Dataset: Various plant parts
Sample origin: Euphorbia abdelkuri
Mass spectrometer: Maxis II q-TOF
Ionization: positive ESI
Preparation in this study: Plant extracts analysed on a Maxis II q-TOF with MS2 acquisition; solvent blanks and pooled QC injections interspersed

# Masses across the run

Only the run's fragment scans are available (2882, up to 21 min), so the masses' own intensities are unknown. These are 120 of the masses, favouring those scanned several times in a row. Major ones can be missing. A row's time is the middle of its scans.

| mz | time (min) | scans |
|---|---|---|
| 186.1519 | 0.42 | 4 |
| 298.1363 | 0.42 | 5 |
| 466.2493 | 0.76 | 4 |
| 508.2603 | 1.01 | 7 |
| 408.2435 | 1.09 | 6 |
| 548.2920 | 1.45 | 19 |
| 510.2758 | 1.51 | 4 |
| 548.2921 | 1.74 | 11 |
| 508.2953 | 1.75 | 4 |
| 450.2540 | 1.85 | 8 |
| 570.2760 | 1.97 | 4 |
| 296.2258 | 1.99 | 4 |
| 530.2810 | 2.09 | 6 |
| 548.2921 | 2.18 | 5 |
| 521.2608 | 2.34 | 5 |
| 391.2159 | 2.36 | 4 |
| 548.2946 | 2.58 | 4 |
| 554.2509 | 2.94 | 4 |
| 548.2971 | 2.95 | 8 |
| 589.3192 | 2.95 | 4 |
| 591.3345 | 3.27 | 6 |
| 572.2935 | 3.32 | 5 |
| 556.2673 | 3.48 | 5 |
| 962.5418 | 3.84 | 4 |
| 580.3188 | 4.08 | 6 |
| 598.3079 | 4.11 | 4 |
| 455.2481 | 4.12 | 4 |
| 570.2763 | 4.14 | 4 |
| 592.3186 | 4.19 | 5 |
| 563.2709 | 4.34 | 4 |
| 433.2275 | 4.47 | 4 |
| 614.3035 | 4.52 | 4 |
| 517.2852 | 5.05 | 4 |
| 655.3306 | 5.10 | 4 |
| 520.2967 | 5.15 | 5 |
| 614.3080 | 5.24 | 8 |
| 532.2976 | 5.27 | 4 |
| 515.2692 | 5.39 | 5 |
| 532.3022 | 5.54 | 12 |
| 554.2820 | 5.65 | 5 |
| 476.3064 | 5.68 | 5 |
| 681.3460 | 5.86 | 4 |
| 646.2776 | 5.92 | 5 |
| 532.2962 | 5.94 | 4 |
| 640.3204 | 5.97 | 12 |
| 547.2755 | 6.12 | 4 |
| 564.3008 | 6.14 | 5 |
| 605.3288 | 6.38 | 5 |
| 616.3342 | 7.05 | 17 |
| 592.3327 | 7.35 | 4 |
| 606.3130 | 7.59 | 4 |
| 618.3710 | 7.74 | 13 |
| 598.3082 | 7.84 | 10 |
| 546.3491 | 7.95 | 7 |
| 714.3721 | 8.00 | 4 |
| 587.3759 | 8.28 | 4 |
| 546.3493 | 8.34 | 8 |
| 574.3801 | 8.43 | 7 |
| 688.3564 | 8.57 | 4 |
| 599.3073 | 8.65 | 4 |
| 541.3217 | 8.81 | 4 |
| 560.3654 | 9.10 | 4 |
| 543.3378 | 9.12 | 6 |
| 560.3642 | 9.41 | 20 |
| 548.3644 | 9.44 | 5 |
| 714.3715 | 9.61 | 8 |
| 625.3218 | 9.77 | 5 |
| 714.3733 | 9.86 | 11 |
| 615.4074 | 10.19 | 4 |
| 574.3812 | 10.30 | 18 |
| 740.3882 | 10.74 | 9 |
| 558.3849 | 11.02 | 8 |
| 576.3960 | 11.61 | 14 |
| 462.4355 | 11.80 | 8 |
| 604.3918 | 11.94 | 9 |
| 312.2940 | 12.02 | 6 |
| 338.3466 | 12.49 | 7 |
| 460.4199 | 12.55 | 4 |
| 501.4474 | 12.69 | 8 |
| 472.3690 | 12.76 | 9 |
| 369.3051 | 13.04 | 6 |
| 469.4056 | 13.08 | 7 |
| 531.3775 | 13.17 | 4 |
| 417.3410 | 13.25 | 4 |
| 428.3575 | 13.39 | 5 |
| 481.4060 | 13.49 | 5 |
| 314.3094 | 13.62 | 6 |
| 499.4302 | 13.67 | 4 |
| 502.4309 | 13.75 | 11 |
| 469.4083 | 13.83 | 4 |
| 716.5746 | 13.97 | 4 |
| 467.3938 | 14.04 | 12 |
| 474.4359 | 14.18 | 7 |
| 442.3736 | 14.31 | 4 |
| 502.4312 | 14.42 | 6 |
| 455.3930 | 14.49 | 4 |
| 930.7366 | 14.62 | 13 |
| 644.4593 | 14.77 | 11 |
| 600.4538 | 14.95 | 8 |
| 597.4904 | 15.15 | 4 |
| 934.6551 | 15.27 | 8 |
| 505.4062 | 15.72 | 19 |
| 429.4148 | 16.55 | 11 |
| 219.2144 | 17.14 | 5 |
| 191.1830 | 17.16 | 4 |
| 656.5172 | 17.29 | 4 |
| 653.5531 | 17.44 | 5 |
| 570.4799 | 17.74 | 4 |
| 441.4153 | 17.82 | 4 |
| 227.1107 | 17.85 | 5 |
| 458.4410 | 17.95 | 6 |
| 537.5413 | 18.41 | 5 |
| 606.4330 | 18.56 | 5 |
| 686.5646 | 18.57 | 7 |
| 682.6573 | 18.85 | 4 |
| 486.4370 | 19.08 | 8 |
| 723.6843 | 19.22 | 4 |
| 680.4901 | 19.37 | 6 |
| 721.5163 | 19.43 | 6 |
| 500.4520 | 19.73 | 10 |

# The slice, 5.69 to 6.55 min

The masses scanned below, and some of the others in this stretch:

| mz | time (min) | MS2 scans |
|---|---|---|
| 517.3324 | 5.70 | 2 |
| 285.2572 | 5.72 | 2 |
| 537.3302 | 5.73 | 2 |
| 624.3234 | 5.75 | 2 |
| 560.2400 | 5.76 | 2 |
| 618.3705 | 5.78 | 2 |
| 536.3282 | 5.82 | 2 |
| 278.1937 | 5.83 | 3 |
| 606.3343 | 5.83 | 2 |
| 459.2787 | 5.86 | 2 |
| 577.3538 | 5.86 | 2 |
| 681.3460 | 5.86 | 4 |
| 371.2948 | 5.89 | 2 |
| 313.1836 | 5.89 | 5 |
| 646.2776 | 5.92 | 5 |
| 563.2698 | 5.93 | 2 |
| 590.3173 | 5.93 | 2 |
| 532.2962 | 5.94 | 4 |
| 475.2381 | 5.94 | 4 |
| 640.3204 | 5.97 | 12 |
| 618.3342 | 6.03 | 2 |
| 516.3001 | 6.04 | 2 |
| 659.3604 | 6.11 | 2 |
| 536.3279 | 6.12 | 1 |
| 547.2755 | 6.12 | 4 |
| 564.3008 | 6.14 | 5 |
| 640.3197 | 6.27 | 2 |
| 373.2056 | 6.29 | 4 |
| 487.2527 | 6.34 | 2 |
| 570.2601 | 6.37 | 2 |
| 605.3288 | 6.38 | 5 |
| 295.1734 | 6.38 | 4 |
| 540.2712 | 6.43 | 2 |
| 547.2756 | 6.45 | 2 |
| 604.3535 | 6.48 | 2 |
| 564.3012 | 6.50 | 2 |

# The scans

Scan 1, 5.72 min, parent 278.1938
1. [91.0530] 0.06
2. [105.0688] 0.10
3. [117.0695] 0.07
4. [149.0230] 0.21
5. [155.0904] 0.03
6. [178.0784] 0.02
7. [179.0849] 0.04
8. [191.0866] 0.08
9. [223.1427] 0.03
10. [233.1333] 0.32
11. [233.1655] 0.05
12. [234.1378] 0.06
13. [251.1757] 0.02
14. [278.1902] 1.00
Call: Precursor loses C2H7N to 233.1333. Ion formula C20H24N+; adduct and structure open. Class: Dibenzocycloheptenes. This scan alone may not settle the call.

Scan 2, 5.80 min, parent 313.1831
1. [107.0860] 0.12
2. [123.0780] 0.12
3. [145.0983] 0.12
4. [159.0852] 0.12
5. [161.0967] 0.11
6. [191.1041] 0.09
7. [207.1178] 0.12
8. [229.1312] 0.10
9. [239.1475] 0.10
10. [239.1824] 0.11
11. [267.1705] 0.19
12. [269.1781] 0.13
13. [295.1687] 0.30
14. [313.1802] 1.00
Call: Precursor loses C2H2O3 to 239.1824. Ion formula C20H25O3+; adduct and structure open. This scan alone may not settle the call.

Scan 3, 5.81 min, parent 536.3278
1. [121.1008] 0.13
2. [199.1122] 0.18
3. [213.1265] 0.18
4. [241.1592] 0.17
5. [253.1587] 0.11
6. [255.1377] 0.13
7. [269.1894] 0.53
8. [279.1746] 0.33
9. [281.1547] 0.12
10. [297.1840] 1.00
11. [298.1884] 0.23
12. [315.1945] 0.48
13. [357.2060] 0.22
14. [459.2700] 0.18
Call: C29H46NO8+; most likely C29H42O8 as [M+NH4]+. No structure assigned. Class: Prenol lipids.

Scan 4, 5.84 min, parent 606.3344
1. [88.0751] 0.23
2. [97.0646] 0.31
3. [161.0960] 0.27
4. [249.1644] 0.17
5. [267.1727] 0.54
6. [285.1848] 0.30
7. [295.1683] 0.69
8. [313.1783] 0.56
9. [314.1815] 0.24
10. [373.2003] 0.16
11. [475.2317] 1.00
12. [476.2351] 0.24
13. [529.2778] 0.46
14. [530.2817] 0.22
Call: Tentative composition C32H48NO10+. This scan alone may not settle the call.

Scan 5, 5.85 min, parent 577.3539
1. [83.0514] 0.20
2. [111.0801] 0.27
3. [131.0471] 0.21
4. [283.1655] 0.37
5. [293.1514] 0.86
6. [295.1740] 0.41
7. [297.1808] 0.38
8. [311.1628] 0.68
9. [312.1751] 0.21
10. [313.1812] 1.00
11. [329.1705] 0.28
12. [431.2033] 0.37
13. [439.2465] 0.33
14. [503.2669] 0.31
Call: Tentative composition C31H49N2O8+. Another ion of the same compound would help confirm this.

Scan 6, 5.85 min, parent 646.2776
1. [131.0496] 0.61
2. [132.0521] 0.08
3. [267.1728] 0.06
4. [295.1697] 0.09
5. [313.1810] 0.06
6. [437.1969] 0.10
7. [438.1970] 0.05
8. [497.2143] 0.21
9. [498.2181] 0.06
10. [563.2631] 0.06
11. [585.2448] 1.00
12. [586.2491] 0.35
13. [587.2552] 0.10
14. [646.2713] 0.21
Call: Tentative composition C33H44NO12+. This scan alone may not settle the call.

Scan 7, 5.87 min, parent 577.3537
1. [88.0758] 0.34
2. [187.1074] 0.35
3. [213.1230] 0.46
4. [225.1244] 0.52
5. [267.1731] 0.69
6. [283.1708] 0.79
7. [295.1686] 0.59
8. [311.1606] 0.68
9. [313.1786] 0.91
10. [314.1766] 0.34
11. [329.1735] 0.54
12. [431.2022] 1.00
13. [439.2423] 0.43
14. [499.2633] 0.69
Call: Tentative composition C31H49N2O8+. Another ion of the same compound would help confirm this.

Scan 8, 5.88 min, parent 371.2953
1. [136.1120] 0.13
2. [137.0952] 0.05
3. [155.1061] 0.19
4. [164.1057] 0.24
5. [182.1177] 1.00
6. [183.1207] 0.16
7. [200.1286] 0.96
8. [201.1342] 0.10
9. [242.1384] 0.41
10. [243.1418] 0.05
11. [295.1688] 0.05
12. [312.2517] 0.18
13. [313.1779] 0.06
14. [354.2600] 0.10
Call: Tentative composition C20H39N2O4+.

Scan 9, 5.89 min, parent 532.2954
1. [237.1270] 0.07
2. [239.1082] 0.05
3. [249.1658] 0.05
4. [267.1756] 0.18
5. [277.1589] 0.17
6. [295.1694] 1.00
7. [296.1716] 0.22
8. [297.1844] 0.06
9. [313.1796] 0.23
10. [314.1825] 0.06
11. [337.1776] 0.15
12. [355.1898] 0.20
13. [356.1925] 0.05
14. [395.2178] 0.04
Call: C29H42NO8+; most likely C29H38O8 as [M+NH4]+. No structure assigned. Class: Prenol lipids.

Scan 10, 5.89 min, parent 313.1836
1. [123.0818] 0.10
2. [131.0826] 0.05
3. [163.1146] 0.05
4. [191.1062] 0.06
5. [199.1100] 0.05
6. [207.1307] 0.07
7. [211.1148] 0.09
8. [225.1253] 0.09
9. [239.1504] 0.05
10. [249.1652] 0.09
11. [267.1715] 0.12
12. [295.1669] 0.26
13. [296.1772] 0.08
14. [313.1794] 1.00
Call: Precursor loses CH2O2 + H2O to 249.1652. Tentative composition C20H25O3+. This scan alone may not settle the call.

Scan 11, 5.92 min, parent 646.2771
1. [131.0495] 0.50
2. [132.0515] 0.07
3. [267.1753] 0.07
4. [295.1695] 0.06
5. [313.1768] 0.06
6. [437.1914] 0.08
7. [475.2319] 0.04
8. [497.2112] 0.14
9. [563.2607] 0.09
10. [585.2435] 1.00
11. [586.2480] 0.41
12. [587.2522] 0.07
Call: Tentative composition C33H44NO12+. This scan alone may not settle the call. Some main peaks are unassigned, so the spectrum may be mixed.

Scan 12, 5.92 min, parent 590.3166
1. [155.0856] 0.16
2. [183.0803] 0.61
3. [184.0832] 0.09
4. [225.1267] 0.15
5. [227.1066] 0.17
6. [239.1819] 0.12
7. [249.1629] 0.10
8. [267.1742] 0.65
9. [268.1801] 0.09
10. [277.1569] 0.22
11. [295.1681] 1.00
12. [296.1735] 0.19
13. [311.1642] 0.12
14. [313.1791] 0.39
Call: Tentative composition C28H48NO12+.

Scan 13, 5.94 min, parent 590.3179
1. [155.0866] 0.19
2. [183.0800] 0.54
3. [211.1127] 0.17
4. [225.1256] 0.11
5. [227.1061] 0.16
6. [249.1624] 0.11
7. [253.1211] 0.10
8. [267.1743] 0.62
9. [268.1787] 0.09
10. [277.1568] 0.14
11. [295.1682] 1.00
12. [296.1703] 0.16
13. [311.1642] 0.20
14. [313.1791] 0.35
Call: Tentative composition C28H48NO12+.

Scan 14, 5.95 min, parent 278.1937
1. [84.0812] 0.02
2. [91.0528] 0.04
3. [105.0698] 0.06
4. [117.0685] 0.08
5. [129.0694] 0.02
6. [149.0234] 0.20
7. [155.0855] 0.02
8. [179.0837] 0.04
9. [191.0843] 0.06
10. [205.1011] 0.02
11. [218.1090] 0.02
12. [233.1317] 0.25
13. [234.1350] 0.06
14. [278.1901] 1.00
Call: Ion formula C20H24N+; adduct and structure open. This scan alone may not settle the call.

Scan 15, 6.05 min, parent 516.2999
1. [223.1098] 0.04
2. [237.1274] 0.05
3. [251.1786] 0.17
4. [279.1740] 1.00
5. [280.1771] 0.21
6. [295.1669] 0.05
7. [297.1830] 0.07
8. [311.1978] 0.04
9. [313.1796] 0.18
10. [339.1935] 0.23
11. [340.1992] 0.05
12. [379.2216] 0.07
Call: C29H42NO7+; most likely C29H38O7 as [M+NH4]+. No structure assigned. Class: Prenol lipids.

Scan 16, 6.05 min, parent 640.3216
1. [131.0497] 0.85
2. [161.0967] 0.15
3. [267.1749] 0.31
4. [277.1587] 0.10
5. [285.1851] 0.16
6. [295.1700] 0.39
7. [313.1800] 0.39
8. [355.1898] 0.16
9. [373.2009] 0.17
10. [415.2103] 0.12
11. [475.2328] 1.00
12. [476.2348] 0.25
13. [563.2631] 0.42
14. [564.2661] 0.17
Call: Tentative formulas, best first: C32H51NO10P+ 0.11. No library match.

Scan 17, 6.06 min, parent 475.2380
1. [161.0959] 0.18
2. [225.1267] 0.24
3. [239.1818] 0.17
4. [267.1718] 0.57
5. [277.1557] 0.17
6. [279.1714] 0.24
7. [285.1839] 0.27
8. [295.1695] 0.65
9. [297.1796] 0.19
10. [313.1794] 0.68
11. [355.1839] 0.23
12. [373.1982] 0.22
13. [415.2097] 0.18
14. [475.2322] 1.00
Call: Tentative composition C26H35O8+. May be an in-source fragment.

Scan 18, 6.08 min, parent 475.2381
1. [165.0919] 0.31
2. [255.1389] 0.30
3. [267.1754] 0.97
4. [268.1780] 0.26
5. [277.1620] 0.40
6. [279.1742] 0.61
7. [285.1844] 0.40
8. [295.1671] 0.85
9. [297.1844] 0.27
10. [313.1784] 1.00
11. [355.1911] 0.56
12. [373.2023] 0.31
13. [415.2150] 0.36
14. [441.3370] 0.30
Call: Precursor loses C2H4O2 to 415.2150. Tentative composition C26H35O8+. May be an in-source fragment.

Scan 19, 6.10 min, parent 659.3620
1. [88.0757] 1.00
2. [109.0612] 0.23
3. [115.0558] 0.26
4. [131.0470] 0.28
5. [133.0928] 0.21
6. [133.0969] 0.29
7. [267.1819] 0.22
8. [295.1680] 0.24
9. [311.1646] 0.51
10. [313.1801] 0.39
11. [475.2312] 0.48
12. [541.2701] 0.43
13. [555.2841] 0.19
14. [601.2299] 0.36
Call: Small ions: 88.0757 C4H10NO+. No formula scored well. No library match.

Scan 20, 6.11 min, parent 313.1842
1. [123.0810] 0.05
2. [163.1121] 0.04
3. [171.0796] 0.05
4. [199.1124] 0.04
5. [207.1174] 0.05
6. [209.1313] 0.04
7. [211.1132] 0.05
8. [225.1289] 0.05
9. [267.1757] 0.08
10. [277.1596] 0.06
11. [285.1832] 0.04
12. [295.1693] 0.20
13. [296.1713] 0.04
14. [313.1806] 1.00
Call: Precursor loses CH2O2 to 267.1757. Tentative formulas, best first: C17H29O3S+ 0.37. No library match.

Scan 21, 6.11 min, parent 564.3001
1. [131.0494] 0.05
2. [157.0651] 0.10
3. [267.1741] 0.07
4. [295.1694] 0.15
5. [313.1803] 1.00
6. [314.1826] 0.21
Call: Tentative composition C33H42NO7+.

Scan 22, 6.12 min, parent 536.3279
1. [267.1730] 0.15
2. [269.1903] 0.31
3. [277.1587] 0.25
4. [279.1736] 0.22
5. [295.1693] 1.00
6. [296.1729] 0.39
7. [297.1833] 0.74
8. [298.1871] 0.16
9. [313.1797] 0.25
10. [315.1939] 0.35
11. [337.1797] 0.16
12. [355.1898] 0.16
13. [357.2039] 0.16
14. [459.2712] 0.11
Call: Tentative composition C29H46NO8+. This scan alone may not settle the call.

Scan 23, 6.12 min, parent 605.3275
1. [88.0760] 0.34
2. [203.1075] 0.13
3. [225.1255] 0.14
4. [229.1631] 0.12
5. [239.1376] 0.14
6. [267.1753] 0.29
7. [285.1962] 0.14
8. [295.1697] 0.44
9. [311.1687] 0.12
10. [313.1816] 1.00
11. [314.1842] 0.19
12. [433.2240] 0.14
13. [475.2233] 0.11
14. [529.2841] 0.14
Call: Small ions: 88.0760 C4H10NO+. No formula scored well. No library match.

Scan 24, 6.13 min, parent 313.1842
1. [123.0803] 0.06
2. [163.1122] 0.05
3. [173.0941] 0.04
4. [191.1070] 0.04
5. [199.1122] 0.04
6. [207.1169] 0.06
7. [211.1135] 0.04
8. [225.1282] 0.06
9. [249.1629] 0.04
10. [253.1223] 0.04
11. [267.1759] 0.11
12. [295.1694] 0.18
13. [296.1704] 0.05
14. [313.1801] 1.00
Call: Precursor loses CH2O2 to 267.1759. Tentative composition C20H25O3+.

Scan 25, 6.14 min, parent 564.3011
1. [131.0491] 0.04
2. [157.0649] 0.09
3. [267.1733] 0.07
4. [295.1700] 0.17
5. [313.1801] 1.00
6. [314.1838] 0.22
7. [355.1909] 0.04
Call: Tentative composition C33H42NO7+.

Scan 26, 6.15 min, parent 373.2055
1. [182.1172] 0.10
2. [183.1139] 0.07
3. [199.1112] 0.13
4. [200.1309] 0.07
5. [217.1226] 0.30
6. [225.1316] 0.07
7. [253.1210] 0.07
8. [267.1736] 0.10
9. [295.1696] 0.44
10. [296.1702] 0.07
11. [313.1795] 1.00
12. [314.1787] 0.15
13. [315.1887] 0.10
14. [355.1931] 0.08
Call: Tentative composition C22H29O5+.

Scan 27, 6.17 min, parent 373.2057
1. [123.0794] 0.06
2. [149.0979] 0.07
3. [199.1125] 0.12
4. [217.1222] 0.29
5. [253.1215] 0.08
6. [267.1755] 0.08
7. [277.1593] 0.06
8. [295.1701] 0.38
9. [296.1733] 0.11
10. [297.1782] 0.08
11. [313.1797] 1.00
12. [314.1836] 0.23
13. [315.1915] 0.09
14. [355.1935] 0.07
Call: C22H29O5+; most likely C22H28O5 as [M+H]+. No structure assigned.

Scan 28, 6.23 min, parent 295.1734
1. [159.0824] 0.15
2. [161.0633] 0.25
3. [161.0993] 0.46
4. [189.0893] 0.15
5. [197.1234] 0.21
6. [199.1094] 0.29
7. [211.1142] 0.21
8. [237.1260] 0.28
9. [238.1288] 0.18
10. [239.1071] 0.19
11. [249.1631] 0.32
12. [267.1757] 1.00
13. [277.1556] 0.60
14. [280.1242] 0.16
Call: Precursor loses CO to 267.1757. No formula scored well. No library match.

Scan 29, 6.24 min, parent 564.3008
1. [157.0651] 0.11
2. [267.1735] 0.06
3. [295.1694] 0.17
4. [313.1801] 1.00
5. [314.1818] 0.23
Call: Tentative composition C33H42NO7+.

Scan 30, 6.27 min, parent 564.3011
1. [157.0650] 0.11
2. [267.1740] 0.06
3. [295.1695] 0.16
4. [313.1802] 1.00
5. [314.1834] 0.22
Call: Tentative composition C33H42NO7+.

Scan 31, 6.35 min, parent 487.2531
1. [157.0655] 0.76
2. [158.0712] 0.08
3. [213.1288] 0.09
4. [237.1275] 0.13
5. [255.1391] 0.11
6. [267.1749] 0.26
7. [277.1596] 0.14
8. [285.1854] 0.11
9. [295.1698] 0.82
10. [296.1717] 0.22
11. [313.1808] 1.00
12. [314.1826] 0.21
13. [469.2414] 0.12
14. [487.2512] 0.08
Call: Precursor loses H2O to 469.2414. Tentative formulas, best first: C25H35N4O6+ 0.08. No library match.

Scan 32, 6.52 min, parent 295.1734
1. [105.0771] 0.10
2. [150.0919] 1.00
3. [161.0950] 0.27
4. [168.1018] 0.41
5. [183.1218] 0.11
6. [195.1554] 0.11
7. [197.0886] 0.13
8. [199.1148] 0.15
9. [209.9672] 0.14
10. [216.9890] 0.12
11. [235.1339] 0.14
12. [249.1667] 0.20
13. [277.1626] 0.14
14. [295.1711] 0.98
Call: Precursor loses H2O to 277.1626, CH2O2 to 249.1667. Tentative composition C13H27O7+. May be an in-source fragment. Some main peaks are unassigned, so the spectrum may be mixed.

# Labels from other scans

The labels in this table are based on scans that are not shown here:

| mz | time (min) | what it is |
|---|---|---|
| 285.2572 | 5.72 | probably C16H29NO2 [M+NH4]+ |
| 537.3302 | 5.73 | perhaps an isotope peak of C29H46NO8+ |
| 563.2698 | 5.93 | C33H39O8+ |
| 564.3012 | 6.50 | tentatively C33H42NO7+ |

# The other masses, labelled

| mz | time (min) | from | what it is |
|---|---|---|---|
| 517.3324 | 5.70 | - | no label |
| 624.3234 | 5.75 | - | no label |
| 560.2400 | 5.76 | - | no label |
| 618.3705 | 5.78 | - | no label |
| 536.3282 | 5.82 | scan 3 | probably C29H42O8 [M+NH4]+ |
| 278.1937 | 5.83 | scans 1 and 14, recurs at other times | probably C20H24N+ (perhaps background, or a peak's tail) |
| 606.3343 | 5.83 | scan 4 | tentatively C32H48NO10+ |
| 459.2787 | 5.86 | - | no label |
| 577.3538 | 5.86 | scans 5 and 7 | tentatively C31H49N2O8+ |
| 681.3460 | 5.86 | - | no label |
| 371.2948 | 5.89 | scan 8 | tentatively C20H39N2O4+ |
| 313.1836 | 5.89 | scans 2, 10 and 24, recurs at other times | probably C20H25O3+ (perhaps background, or a peak's tail) |
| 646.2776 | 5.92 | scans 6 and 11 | tentatively C33H44NO12+ |
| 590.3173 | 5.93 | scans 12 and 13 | tentatively C28H48NO12+ |
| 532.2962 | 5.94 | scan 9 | probably C29H38O8 [M+NH4]+ |
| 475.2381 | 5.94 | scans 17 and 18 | tentatively C26H35O8+ |
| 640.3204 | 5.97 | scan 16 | no label |
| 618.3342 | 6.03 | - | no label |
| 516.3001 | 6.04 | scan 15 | probably C29H38O7 [M+NH4]+ |
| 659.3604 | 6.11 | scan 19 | no label |
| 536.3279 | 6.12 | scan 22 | tentatively C29H46NO8+ |
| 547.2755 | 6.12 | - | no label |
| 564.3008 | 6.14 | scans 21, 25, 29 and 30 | tentatively C33H42NO7+ |
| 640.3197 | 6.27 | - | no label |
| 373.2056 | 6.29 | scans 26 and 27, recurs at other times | probably C22H28O5 [M+H]+ (perhaps background, or a peak's tail) |
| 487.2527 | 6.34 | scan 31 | no label |
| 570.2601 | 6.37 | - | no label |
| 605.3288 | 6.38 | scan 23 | no label |
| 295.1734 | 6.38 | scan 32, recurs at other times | tentatively C13H27O7+ (the spectrum may be mixed) (perhaps background, or a peak's tail) |
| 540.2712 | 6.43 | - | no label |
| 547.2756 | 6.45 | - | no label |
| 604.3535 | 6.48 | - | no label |